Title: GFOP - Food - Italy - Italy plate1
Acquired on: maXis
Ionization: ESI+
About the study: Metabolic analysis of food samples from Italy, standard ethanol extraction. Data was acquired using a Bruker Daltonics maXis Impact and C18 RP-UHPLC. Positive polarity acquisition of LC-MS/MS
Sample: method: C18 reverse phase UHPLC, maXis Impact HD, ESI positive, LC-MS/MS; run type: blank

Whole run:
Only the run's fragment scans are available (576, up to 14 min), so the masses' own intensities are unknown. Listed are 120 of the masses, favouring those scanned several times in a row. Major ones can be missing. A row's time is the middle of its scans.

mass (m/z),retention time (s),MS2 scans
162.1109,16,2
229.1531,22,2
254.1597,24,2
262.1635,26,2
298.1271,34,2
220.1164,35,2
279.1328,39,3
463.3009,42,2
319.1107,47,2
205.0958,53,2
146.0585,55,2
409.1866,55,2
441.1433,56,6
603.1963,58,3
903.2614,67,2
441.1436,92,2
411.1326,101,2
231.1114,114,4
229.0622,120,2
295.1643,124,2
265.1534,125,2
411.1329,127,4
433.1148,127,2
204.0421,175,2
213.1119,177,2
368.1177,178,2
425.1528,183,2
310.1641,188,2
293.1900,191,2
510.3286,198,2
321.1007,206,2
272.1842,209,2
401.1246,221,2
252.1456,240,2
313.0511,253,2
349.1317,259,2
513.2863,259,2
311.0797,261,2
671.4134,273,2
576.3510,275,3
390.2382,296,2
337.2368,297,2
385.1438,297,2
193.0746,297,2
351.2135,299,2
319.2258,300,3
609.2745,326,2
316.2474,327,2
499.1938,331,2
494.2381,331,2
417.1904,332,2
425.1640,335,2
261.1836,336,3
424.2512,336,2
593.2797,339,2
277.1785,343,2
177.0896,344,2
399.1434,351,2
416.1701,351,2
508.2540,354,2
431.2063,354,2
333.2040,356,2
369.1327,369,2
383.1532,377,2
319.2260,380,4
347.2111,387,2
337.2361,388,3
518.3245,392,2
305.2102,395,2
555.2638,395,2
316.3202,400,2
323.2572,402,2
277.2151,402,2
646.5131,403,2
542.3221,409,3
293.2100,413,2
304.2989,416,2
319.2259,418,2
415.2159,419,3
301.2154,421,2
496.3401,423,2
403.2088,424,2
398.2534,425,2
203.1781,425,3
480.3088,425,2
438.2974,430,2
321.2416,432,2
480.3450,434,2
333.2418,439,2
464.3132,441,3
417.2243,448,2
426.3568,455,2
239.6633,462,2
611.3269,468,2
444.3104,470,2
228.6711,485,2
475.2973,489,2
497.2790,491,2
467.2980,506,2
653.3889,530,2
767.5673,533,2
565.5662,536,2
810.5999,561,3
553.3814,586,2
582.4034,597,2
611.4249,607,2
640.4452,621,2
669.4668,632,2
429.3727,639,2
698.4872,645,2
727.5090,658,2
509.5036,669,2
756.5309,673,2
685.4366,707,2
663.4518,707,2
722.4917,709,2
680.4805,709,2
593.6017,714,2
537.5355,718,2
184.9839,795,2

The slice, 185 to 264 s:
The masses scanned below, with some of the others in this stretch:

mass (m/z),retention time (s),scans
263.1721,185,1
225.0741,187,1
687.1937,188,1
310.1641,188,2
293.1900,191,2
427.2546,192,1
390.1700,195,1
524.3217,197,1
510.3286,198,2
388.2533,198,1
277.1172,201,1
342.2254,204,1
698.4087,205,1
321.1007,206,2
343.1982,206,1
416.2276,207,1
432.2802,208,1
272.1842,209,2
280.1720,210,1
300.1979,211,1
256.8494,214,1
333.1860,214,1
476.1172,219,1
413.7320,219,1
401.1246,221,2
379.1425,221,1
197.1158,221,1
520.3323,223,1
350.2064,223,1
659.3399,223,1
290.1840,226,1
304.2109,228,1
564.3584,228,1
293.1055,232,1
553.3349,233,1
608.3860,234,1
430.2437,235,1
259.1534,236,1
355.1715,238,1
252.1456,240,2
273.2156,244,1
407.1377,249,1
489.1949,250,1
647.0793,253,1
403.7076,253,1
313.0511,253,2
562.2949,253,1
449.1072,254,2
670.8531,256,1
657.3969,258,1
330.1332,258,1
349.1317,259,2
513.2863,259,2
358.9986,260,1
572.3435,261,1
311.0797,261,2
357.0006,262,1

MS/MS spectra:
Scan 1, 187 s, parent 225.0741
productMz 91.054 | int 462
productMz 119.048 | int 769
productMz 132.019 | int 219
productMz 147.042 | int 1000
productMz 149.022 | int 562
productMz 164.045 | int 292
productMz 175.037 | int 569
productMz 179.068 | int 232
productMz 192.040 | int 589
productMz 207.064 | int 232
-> Formula C11H12O5, ion [M+H]+. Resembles Sinapic acid (C(=CC(=O)O)c1cc(OC)c(O)c(OC)c1) but not peak for peak; possibly an isomer.
Peak formulas, by exact mass:
- 91.054: C7H7+
- 119.048: C8H7O+
- 147.042: C9H7O2+ loss of C2H6O3
- 149.022: C8H5O3+ loss of C3H8O2
- 175.037: C10H7O3+
- 179.068: C10H11O3+ loss of CH2O2
- 207.064: C11H11O4+ loss of H2O

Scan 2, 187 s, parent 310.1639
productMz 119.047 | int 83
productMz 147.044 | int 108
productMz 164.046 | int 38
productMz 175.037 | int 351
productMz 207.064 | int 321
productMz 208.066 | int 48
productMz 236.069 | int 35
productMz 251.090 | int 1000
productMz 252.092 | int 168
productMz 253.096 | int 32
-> Sinapine, C16H24NO5, [M]+, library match (level 2). SMILES COc1cc(C=CC(=O)OCC[N+](C)(C)C)cc(OC)c1O. (Phenylpropanoids and polyketides / Cinnamic acids and derivatives).
Peak formulas, by exact mass:
- 119.047: C8H7O+
- 147.044: C9H7O2+ coumaroyl acylium
- 207.064: C11H11O4+
- 251.090: C13H15O5+ loss of C3H9N

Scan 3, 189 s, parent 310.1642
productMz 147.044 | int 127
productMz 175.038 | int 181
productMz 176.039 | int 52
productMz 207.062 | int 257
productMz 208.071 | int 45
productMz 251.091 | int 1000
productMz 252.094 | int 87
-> Putatively Sinapine (C16H24NO5, [M]+): COc1cc(C=CC(=O)OCC[N+](C)(C)C)cc(OC)c1O. Compound class: Phenylpropanoids and polyketides / Cinnamic acids and derivatives.
Peak formulas, by exact mass:
- 147.044: C9H7O2+ coumaroyl acylium
- 207.062: C11H11O4+
- 251.091: C13H15O5+ loss of C3H9N

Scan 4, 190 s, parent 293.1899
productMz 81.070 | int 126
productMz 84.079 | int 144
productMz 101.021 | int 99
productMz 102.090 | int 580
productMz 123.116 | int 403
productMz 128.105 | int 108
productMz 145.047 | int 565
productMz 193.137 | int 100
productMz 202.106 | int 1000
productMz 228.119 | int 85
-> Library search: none. No confident formula. Low-mass fragments fit 123.116 C9H15+, 84.079 C5H10N+, 81.070 C6H9+.

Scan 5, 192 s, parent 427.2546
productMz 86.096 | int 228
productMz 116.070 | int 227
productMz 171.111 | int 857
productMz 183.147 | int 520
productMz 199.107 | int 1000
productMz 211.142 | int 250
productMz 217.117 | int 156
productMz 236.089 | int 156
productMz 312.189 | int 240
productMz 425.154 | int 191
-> Ion C20H35N4O6+, likely [M+H]+ of C20H34N4O6; structure open. Likely class: Polypeptides.
Peak formulas, by exact mass:
- 86.096: C5H12N+
- 116.070: C5H10NO2+
- 171.111: C8H15N2O2+
- 183.147: C10H19N2O+
- 199.107: C9H15N2O3+
- 211.142: C11H19N2O2+
- 217.117: C9H17N2O4+
- 236.089: C12H14NO4+
- 312.189: C15H26N3O4+
Possible structures for C20H34N4O6 [M+H]+ (probability):
- CCC(C)C(NC(=O)C1CCCN1C(=O)C(N)C(C)O)C(=O)N1CCCC1C(=O)O (in silico) 7%
- CC(C)CC(NC(=O)C1CCCN1C(=O)C(N)C(C)O)C(=O)N1CCCC1C(=O)O (in silico) 6%
- not listed 87%

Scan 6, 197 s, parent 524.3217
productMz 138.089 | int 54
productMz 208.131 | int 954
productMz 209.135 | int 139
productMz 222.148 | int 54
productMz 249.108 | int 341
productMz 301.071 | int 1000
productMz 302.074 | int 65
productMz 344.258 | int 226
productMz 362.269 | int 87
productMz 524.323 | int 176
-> Best ion formula, uncertain: C28H46NO8+. This scan alone may not settle the call.
Peak formulas, by exact mass:
- 138.089: C8H12NO+
- 208.131: C12H18NO2+
- 222.148: C13H20NO2+
- 249.108: C14H17O4+
- 344.258: C22H34NO2+
- 362.269: C22H36NO3+
- 524.323: C28H46NO8+ precursor

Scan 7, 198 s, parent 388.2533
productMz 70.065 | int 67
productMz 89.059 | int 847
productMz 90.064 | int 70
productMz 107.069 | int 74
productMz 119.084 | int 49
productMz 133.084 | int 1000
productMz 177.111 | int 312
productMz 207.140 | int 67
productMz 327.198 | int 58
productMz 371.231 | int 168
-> Likely Octaethylene glycol, OCCOCCOCCOCCOCCOCCOCCOCCO (C16H34O9, [M+NH4]+). Likely class: Organooxygen compounds.
Peak formulas, by exact mass:
- 89.059: C4H9O2+
- 107.069: C4H11O3+
- 119.084: C9H11+
- 133.084: C6H13O3+
- 177.111: C8H17O4+
- 327.198: C14H31O8+ loss of C2H7NO
Possible structures for C16H34O9 [M+NH4]+ (probability):
- Octaethylene glycol, OCCOCCOCCOCCOCCOCCOCCOCCO 88%
- not listed 12%

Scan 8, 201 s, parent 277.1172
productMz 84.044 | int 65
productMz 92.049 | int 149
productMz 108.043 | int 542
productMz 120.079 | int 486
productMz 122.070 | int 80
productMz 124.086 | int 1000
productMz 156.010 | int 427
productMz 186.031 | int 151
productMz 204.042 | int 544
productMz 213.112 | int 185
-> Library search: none. Formula candidates: C14H17N2O4+ 0.76. If right, neutral C14H16N2O4, [M+H]+. Under C14H17N2O4+: assigned product ions: 120.079 C8H10N+, 108.043 C6H6NO+, 92.049 C6H6N+, 84.044 C4H6NO+.

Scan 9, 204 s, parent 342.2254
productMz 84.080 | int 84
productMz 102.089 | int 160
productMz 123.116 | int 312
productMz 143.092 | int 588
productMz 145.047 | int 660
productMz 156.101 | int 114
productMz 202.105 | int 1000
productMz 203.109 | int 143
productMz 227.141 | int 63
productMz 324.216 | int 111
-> Best ion formula, uncertain: C18H32NO5+.
Peak formulas, by exact mass:
- 84.080: C5H10N+
- 102.089: C5H12NO+
- 123.116: C9H15+
- 145.047: C6H9O4+
- 156.101: C8H14NO2+
- 202.105: C9H16NO4+
- 227.141: C16H19O+
- 324.216: C18H30NO4+ loss of H2O

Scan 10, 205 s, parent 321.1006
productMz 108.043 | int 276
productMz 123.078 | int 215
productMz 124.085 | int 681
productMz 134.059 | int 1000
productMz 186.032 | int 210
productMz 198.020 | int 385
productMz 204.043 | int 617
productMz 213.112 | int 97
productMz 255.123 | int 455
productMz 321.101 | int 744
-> Level 2: N4-Acetylsulfamethazine | C14H16N4O3S | [M+H]+ | CC(=O)Nc1ccc(S(=O)(=O)Nc2nc(C)cc(C)n2)cc1.
Peak formulas, by exact mass:
- 124.085: C6H10N3+
- 134.059: C8H8NO+
- 186.032: C6H8N3O2S+
- 198.020: C8H8NO3S+
- 204.043: C6H10N3O3S+
- 213.112: C12H13N4+
- 255.123: C14H15N4O+ loss of H2O2S
- 321.101: C14H17N4O3S+ precursor

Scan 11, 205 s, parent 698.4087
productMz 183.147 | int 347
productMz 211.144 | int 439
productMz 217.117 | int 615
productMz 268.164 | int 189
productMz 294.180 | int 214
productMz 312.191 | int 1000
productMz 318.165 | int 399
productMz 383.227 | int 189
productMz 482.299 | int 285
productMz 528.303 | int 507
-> Ion C32H56N7O10+, likely [M+H]+ of C32H55N7O10; structure open. Likely class: Polypeptides.
Peak formulas, by exact mass:
- 183.147: C10H19N2O+

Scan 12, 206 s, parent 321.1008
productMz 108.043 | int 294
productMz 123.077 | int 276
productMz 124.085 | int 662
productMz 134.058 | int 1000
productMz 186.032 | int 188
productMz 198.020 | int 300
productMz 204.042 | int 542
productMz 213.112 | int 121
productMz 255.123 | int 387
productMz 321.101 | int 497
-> [M+H]+ of N4-Acetylsulfamethazine (C14H16N4O3S); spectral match. CC(=O)Nc1ccc(S(=O)(=O)Nc2nc(C)cc(C)n2)cc1. (Benzenoids > Benzene and substituted derivatives).
Peak formulas, by exact mass:
- 124.085: C6H10N3+
- 134.058: C8H8NO+
- 186.032: C6H8N3O2S+
- 198.020: C8H8NO3S+
- 204.042: C6H10N3O3S+
- 213.112: C12H13N4+
- 255.123: C14H15N4O+ loss of H2O2S
- 321.101: C14H17N4O3S+ precursor

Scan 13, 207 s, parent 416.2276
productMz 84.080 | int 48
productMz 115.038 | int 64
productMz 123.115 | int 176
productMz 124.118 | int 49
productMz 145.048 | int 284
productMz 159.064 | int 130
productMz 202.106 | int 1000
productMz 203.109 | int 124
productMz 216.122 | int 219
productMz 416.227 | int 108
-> Ion C20H34NO8+, likely [M+H]+ of C20H33NO8; structure open.
Peak formulas, by exact mass:
- 84.080: C5H10N+
- 115.038: C5H7O3+
- 123.115: C9H15+
- 145.048: C6H9O4+
- 159.064: C7H11O4+
- 202.106: C9H16NO4+
- 216.122: C10H18NO4+
- 416.227: C20H34NO8+ precursor
Possible structures for C20H33NO8 [M+H]+ (probability):
- COC(=O)CCC(=O)OC1CC(C)(C)N(CCOC(=O)CCC(=O)O)C(C)(C)C1 (in silico) 21%
- not listed 79%

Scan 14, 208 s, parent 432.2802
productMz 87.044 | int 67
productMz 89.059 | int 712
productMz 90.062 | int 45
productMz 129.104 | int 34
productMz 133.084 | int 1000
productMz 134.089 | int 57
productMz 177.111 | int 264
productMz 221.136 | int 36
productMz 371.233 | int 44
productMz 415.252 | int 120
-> Likely Nonaethylene glycol, OCCOCCOCCOCCOCCOCCOCCOCCOCCO (C18H38O10, [M+NH4]+). Likely class: Organooxygen compounds.
Peak formulas, by exact mass:
- 87.044: C4H7O2+
- 89.059: C4H9O2+
- 133.084: C6H13O3+
- 177.111: C8H17O4+
- 415.252: C18H39O10+ loss of NH3
Possible structures for C18H38O10 [M+NH4]+ (probability):
- Nonaethylene glycol, OCCOCCOCCOCCOCCOCCOCCOCCOCCO 87%
- not listed 13%

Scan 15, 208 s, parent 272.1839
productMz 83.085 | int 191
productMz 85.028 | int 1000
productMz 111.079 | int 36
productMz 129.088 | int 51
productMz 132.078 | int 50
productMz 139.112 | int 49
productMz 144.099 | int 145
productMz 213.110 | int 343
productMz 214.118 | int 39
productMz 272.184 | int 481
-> Lipid: CAR 7:1 (C14H25NO4, [M+H]+).
Peak formulas, by exact mass:
- 83.085: C6H11+
- 85.028: C4H5O2+
- 132.078: C9H10N+
- 139.112: C9H15O+
- 213.110: C11H17O4+ loss of C3H9N
- 272.184: C14H26NO4+ precursor

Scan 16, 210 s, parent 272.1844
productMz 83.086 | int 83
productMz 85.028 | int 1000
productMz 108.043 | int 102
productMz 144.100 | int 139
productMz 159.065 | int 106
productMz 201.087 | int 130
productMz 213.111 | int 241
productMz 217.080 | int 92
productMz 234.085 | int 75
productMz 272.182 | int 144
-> [M+H]+ of CAR 7:1, C14H25NO4 (rule-based lipid annotation).
Peak formulas, by exact mass:
- 83.086: C6H11+
- 85.028: C4H5O2+
- 108.043: C6H6NO+
- 144.100: C7H14NO2+
- 159.065: C7H11O4+
- 213.111: C11H17O4+ loss of C3H9N
- 272.182: C14H26NO4+ precursor

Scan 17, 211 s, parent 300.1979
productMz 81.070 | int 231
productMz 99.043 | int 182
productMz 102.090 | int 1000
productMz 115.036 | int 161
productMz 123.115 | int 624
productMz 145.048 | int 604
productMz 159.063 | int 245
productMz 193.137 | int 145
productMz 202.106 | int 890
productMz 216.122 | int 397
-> Likely magnesium adduct ion: MgC12H31NO4Na+.

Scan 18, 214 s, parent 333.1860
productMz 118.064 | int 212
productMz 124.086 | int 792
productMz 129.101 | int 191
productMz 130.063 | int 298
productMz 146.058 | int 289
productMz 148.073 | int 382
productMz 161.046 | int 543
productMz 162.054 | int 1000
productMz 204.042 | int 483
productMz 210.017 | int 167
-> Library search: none. No confident formula.

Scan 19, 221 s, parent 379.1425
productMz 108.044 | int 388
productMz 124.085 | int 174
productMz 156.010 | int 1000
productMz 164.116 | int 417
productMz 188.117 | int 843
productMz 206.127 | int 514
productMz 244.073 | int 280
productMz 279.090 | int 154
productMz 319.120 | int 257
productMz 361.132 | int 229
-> Ion C17H23N4O4S+, likely [M+H]+ of C17H22N4O4S; structure open. Likely class: Benzene and substituted derivatives.
Peak formulas, by exact mass:
- 108.044: C6H6NO+
- 124.085: C6H10N3+
- 156.010: C6H6NO2S+
- 164.116: C9H14N3+
- 188.117: C11H14N3+
- 206.127: C11H16N3O+
- 244.073: C9H14N3O3S+
- 279.090: C12H15N4O2S+
- 319.120: C15H19N4O2S+ loss of C2H4O2
- 361.132: C17H21N4O3S+ loss of H2O

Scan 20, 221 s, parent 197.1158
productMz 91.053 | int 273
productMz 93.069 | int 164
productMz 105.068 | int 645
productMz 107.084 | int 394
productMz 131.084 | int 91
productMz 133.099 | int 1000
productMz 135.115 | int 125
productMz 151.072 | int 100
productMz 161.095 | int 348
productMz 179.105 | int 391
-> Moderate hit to Loliolide, CC1(C)CC(O)CC2(C)OC(=O)C=C12; C11H16O3 as [M+H]+. The formula is firmer than the structure. Compound class: Organoheterocyclic compounds / Benzofurans.
Peak formulas, by exact mass:
- 91.053: C7H7+
- 93.069: C7H9+
- 105.068: C8H9+ loss of C3H8O3
- 107.084: C8H11+ loss of C3H6O3
- 131.084: C10H11+
- 133.099: C10H13+ loss of CH2O2 + H2O
- 135.115: C10H15+ loss of CH2O3
- 161.095: C11H13O+ loss of 2 H2O
- 179.105: C11H15O2+ loss of H2O

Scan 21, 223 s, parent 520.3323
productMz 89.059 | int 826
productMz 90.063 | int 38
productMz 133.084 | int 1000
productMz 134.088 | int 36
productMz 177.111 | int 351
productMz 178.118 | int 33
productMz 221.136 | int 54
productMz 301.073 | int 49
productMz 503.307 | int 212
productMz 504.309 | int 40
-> Level 2: undecaethylene glycol | C22H46O12 | [M+NH4]+ | OCCOCCOCCOCCOCCOCCOCCOCCOCCOCCOCCO. Compound class: Organooxygen compounds.
Peak formulas, by exact mass:
- 89.059: C4H9O2+
- 133.084: C6H13O3+
- 177.111: C8H17O4+
- 221.136: C10H21O5+

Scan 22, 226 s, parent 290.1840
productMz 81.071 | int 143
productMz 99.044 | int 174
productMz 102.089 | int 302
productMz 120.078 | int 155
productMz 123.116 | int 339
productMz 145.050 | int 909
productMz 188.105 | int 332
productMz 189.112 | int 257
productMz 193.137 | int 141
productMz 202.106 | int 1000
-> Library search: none. Formula candidates: C16H24N3O2+ 0.57. If right, neutral C16H23N3O2, [M+H]+. Under C16H24N3O2+: fragment formulas: 188.105 C12H14NO+, 123.116 C9H15+, 120.078 C8H10N+, 102.089 C5H12NO+, 99.044 C5H7O2+, 81.071 C6H9+.

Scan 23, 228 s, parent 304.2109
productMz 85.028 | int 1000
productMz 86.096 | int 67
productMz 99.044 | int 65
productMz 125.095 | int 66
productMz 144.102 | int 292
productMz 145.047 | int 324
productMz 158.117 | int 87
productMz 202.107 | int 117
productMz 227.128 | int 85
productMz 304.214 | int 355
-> Fragments are those of a acylcarnitine. Mass fits CAR 8:0;O, C15H29NO5, as [M+H]+.
Peak formulas, by exact mass:
- 85.028: C4H5O2+
- 86.096: C5H12N+
- 99.044: C5H7O2+
- 125.095: C8H13O+
- 144.102: C7H14NO2+
- 145.047: C6H9O4+
- 158.117: C8H16NO2+
- 202.107: C9H16NO4+
- 227.128: C12H19O4+

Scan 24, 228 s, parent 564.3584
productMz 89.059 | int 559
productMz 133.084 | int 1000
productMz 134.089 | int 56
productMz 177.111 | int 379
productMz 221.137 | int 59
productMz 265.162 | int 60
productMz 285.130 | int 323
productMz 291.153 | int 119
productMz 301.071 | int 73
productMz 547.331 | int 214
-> C24H50O13, [M+NH4]+: dodecaethylene glycol or an isomer (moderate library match). OCCOCCOCCOCCOCCOCCOCCOCCOCCOCCOCCOCCO. Class: Organic oxygen compounds > Organooxygen compounds.
Peak formulas, by exact mass:
- 89.059: C4H9O2+
- 133.084: C6H13O3+
- 177.111: C8H17O4+
- 221.137: C10H21O5+
- 265.162: C12H25O6+
- 547.331: C24H51O13+ loss of NH3

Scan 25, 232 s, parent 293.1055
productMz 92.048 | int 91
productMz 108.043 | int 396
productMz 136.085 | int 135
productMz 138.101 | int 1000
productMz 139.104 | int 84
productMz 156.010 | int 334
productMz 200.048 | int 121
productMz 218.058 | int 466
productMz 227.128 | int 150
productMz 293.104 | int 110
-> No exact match. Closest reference: Sulfaperin, Cc1cnc(NS(=O)(=O)c2ccc(N)cc2)nc1 ([M+H]+ 265.0754), shifted by +28.0313 (+C2H4). So [M+H]+ of C13H16N4O2S. The scaffold is a hypothesis.
Peak formulas, by exact mass:
- 92.048: C6H6N+
- 108.043: C6H6NO+
- 138.101: C7H12N3+
- 156.010: C6H6NO2S+
- 227.128: C13H15N4+ loss of H2O2S
- 293.104: C13H17N4O2S+ precursor

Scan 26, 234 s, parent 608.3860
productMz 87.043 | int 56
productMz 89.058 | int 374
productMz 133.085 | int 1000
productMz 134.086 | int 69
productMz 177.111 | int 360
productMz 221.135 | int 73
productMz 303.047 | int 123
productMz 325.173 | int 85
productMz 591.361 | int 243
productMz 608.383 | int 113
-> [M+NH4]+ of C26H54O14. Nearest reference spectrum HO-PEG13-OH, OCCOCCOCCOCCOCCOCCOCCOCCOCCOCCOCCOCCOCCO; the fit is partial, so an isomer is as likely.
Peak formulas, by exact mass:
- 87.043: C4H7O2+
- 89.058: C4H9O2+
- 133.085: C6H13O3+
- 177.111: C8H17O4+
- 221.135: C10H21O5+
- 608.383: C26H58NO14+ precursor

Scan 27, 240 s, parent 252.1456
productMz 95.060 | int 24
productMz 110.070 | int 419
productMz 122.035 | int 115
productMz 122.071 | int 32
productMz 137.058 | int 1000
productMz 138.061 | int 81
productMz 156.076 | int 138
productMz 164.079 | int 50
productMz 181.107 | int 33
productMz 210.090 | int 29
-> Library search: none. No confident formula.

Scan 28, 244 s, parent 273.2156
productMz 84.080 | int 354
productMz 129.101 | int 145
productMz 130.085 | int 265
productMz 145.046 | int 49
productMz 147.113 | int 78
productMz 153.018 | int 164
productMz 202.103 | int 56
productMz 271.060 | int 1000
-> Best ion formula, uncertain: C14H29N2O3+. Much of the strong signal is not assigned to this ion.

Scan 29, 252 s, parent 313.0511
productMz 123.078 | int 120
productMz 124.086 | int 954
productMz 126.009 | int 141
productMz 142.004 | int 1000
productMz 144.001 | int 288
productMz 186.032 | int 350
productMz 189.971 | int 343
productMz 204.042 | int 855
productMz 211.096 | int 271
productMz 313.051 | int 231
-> Tentatively Cc1cc(C)nc(NS(=O)(=O)c2ccc(N)c(Cl)c2)n1 (C12H13ClN4O2S, [M+H]+). Likely class: Benzene and substituted derivatives.
Peak formulas, by exact mass:
- 124.086: C6H10N3+
- 126.009: C6H5ClN+
- 189.971: C6H5ClNO2S+
- 211.096: C12H11N4+
- 313.051: C12H14ClN4O2S+ precursor
Possible structures for C12H13ClN4O2S [M+H]+ (probability):
- Cc1cc(C)nc(NS(=O)(=O)c2ccc(N)c(Cl)c2)n1 65%
- Cc1cc(C)nc(NS(=O)(=O)c2ccc(N)cc2Cl)n1 5%
- not listed 30%

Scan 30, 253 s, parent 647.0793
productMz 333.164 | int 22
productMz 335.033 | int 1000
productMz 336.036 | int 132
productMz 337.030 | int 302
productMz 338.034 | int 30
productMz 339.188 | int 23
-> Elutes with scan 29, and together they fit one molecule, C12H13ClN4O2S, as [M+H]+ there and [2M+Na]+ here. Tentatively Cc1cc(C)nc(NS(=O)(=O)c2ccc(N)c(Cl)c2)n1 (C12H13ClN4O2S, [2M+Na]+). Likely class: Benzene and substituted derivatives. This ion alone may not settle the call.

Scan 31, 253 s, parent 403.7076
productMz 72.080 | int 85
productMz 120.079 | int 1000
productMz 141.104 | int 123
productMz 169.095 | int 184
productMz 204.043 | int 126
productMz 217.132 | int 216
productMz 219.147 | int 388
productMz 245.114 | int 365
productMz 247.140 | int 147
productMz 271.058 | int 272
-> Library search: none. No confident formula. Low-mass fragments fit 72.080 C4H10N+.

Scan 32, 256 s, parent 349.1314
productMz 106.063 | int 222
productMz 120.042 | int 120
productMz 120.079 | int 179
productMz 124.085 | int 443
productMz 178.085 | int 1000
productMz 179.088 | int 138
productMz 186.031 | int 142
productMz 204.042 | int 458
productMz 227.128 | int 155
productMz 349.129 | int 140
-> Ion C16H21N4O3S+, likely [M+H]+ of C16H20N4O3S; structure open.
Peak formulas, by exact mass:
- 106.063: C7H8N+
- 120.042: C7H6NO+
- 120.079: C8H10N+
- 124.085: C6H10N3+
- 178.085: C10H12NO2+
- 349.129: C16H21N4O3S+ precursor
Possible structures for C16H20N4O3S [M+H]+ (probability):
- CC(=O)CCNc1ccc(S(=O)(=O)Nc2nc(C)cc(C)n2)cc1 (in silico) 10%
- not listed 90%

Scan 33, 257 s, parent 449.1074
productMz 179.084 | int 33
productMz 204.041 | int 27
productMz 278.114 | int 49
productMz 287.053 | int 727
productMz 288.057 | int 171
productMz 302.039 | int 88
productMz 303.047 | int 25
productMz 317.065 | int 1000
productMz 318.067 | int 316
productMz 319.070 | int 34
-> Composition C21H21O11+; not identified further. Likely class: Flavonoids.
Peak formulas, by exact mass:
- 287.053: C15H11O6+
- 317.065: C16H13O7+

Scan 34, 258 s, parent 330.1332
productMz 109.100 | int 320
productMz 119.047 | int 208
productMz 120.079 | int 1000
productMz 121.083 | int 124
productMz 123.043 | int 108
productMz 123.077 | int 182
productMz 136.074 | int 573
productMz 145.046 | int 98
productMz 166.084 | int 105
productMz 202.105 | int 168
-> Ion C18H20NO5+, likely [M+H]+ of C18H19NO5; structure open. Likely class: Carboxylic acids and derivatives.
Peak formulas, by exact mass:
- 109.100: C8H13+
- 119.047: C8H7O+
- 120.079: C8H10N+
- 123.043: C7H7O2+
- 136.074: C8H10NO+
- 166.084: C9H12NO2+
Possible structures for C18H19NO5 [M+H]+ (probability):
- COc1cc(CC(=O)NC(Cc2ccccc2)C(=O)O)ccc1O 21%
- O=C(O)C(Cc1ccccc1)NC(Cc1ccc(O)cc1)C(=O)O 16%
- not listed 63%

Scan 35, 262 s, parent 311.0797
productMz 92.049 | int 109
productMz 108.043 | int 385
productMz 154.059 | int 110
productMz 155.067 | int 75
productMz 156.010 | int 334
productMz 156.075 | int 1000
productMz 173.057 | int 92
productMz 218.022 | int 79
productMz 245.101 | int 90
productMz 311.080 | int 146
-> Likely Sulfadimethoxine, COc1cc(NS(=O)(=O)c2ccc(N)cc2)nc(OC)n1 (C12H14N4O4S, [M+H]+). Likely class: Benzene and substituted derivatives.
Peak formulas, by exact mass:
- 92.049: C6H6N+
- 108.043: C6H6NO+
- 154.059: C6H8N3O2+
- 156.010: C6H6NO2S+
- 156.075: C6H10N3O2+
- 218.022: C6H8N3O4S+ loss of C6H7N
- 245.101: C12H13N4O2+ loss of H2O2S
- 311.080: C12H15N4O4S+ precursor
Possible structures for C12H14N4O4S [M+H]+ (probability):
- Sulfadimethoxine, COc1cc(NS(=O)(=O)c2ccc(N)cc2)nc(OC)n1 79%
- sulphamoprine, COc1cc(OC)nc(NS(=O)(=O)c2ccc(N)cc2)n1 9%
- Sulfadoxine, COc1ncnc(NS(=O)(=O)c2ccc(N)cc2)c1OC 5%
- not listed 7%

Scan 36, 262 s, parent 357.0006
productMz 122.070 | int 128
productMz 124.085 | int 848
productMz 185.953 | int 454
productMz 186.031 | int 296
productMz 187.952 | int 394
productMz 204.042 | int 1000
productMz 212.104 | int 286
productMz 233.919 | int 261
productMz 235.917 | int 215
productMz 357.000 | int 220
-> Likely Cc1cc(C)nc(NS(=O)(=O)c2ccc(N)c(Br)c2)n1 (C12H13BrN4O2S, [M+H]+). Likely class: Benzene and substituted derivatives.
Peak formulas, by exact mass:
- 122.070: C6H8N3+
- 124.085: C6H10N3+
- 185.953: C6H5BrNO+
- 186.031: C6H8N3O2S+
- 233.919: C6H5BrNO2S+
- 357.000: C12H14BrN4O2S+ precursor
Possible structures for C12H13BrN4O2S [M+H]+ (probability):
- Cc1cc(C)nc(NS(=O)(=O)c2ccc(N)c(Br)c2)n1 72%
- not listed 28%

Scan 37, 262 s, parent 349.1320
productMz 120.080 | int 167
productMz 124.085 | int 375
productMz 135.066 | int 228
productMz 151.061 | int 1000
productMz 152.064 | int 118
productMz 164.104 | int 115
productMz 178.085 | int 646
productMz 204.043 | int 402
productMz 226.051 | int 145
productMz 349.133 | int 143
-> [M+H]+ of C16H20N4O3S; a weak lead is Cc1cc(C)nc(NS(=O)(=O)c2ccc(NC(=O)C(C)C)cc2)n1 or something close to it. Likely class: Benzene and substituted derivatives.
Peak formulas, by exact mass:
- 120.080: C8H10N+
- 124.085: C6H10N3+
- 135.066: C6H7N4+
- 151.061: C6H7N4O+
- 178.085: C10H12NO2+
- 226.051: C10H12NO3S+
- 349.133: C16H21N4O3S+ precursor

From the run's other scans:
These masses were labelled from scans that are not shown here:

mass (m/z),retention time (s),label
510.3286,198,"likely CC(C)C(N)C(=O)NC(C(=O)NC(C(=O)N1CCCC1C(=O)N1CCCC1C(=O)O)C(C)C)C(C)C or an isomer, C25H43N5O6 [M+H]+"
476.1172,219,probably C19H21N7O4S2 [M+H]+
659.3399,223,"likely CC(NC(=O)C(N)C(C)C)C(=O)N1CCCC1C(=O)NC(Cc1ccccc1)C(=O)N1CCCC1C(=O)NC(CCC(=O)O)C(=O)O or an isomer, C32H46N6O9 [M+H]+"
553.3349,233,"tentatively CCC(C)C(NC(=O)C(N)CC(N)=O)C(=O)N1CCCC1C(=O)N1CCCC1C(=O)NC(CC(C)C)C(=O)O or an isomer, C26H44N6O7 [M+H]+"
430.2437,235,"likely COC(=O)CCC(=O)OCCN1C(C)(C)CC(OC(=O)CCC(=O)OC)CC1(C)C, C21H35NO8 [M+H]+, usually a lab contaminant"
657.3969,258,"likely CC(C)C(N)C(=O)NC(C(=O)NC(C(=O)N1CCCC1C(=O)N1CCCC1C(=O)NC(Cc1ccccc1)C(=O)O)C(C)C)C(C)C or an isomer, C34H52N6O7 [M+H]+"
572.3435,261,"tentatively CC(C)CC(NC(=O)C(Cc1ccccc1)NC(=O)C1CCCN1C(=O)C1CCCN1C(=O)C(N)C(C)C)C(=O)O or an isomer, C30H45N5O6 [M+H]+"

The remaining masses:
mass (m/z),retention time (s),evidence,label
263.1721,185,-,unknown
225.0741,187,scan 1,"tentatively Sinapic acid or an isomer, C11H12O5 [M+H]+"
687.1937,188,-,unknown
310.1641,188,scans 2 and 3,"putatively Sinapine, C16H24NO5 [M]+"
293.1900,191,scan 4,unknown
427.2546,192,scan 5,probably C20H34N4O6 [M+H]+
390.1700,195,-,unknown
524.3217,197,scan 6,tentatively C28H46NO8+
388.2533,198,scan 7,"likely Octaethylene glycol, C16H34O9 [M+NH4]+, usually a lab contaminant"
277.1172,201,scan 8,unknown
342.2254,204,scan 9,tentatively C18H32NO5+
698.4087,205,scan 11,probably C32H55N7O10 [M+H]+
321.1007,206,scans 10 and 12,"putatively N4-Acetylsulfamethazine, C14H16N4O3S [M+H]+"
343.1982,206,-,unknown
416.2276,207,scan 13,probably C20H33NO8 [M+H]+
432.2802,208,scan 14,"likely Nonaethylene glycol, C18H38O10 [M+NH4]+, usually a lab contaminant"
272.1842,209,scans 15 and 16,"CAR 7:1, C14H25NO4 [M+H]+"
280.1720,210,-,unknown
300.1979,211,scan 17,probably a magnesium adduct ion
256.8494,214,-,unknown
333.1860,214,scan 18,unknown
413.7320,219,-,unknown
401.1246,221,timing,probably [M+Na]+ of the molecule that gives 379.1425 (C17H22N4O4S)
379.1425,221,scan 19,probably C17H22N4O4S [M+H]+
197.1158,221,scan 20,"tentatively Loliolide or an isomer, C11H16O3 [M+H]+"
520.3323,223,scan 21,"putatively undecaethylene glycol, C22H46O12 [M+NH4]+, usually a lab contaminant"
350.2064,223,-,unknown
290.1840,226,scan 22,unknown
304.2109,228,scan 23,"CAR 8:0;O, C15H29NO5 [M+H]+"
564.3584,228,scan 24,"tentatively dodecaethylene glycol or an isomer, C24H50O13 [M+NH4]+, usually a lab contaminant"
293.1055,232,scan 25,probably C13H16N4O2S [M+H]+
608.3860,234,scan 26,"tentatively HO-PEG13-OH or an isomer, C26H54O14 [M+NH4]+, usually a lab contaminant"
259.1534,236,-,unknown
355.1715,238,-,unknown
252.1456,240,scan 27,unknown
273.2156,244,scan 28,tentatively C14H29N2O3+ (the spectrum may be mixed)
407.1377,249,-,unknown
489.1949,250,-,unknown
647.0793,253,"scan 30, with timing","probably [2M+Na]+ of the molecule that gives 313.0511 (tentatively Cc1cc(C)nc(NS(=O)(=O)c2ccc(N)c(Cl)c2)n1), often an added standard"
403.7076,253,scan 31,unknown
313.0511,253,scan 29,"tentatively Cc1cc(C)nc(NS(=O)(=O)c2ccc(N)c(Cl)c2)n1, C12H13ClN4O2S [M+H]+, often an added standard"
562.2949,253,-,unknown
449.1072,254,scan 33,C21H21O11+
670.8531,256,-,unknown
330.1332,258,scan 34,probably C18H19NO5 [M+H]+
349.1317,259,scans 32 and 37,"tentatively Cc1cc(C)nc(NS(=O)(=O)c2ccc(NC(=O)C(C)C)cc2)n1 or an isomer, C16H20N4O3S [M+H]+"
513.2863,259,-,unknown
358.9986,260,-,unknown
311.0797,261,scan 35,"likely Sulfadimethoxine, C12H14N4O4S [M+H]+, often an added standard"
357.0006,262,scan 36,"likely Cc1cc(C)nc(NS(=O)(=O)c2ccc(N)c(Br)c2)n1, C12H13BrN4O2S [M+H]+"

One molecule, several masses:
- At 221 s, 2 masses probably come from one molecule, C17H22N4O4S: 379.1425 [M+H]+ and 401.1246 [M+Na]+.
- At 253 s, 2 masses probably come from one molecule, tentatively Cc1cc(C)nc(NS(=O)(=O)c2ccc(N)c(Cl)c2)n1 (C12H13ClN4O2S), often an added standard: 313.0511 [M+H]+ and 647.0793 [2M+Na]+.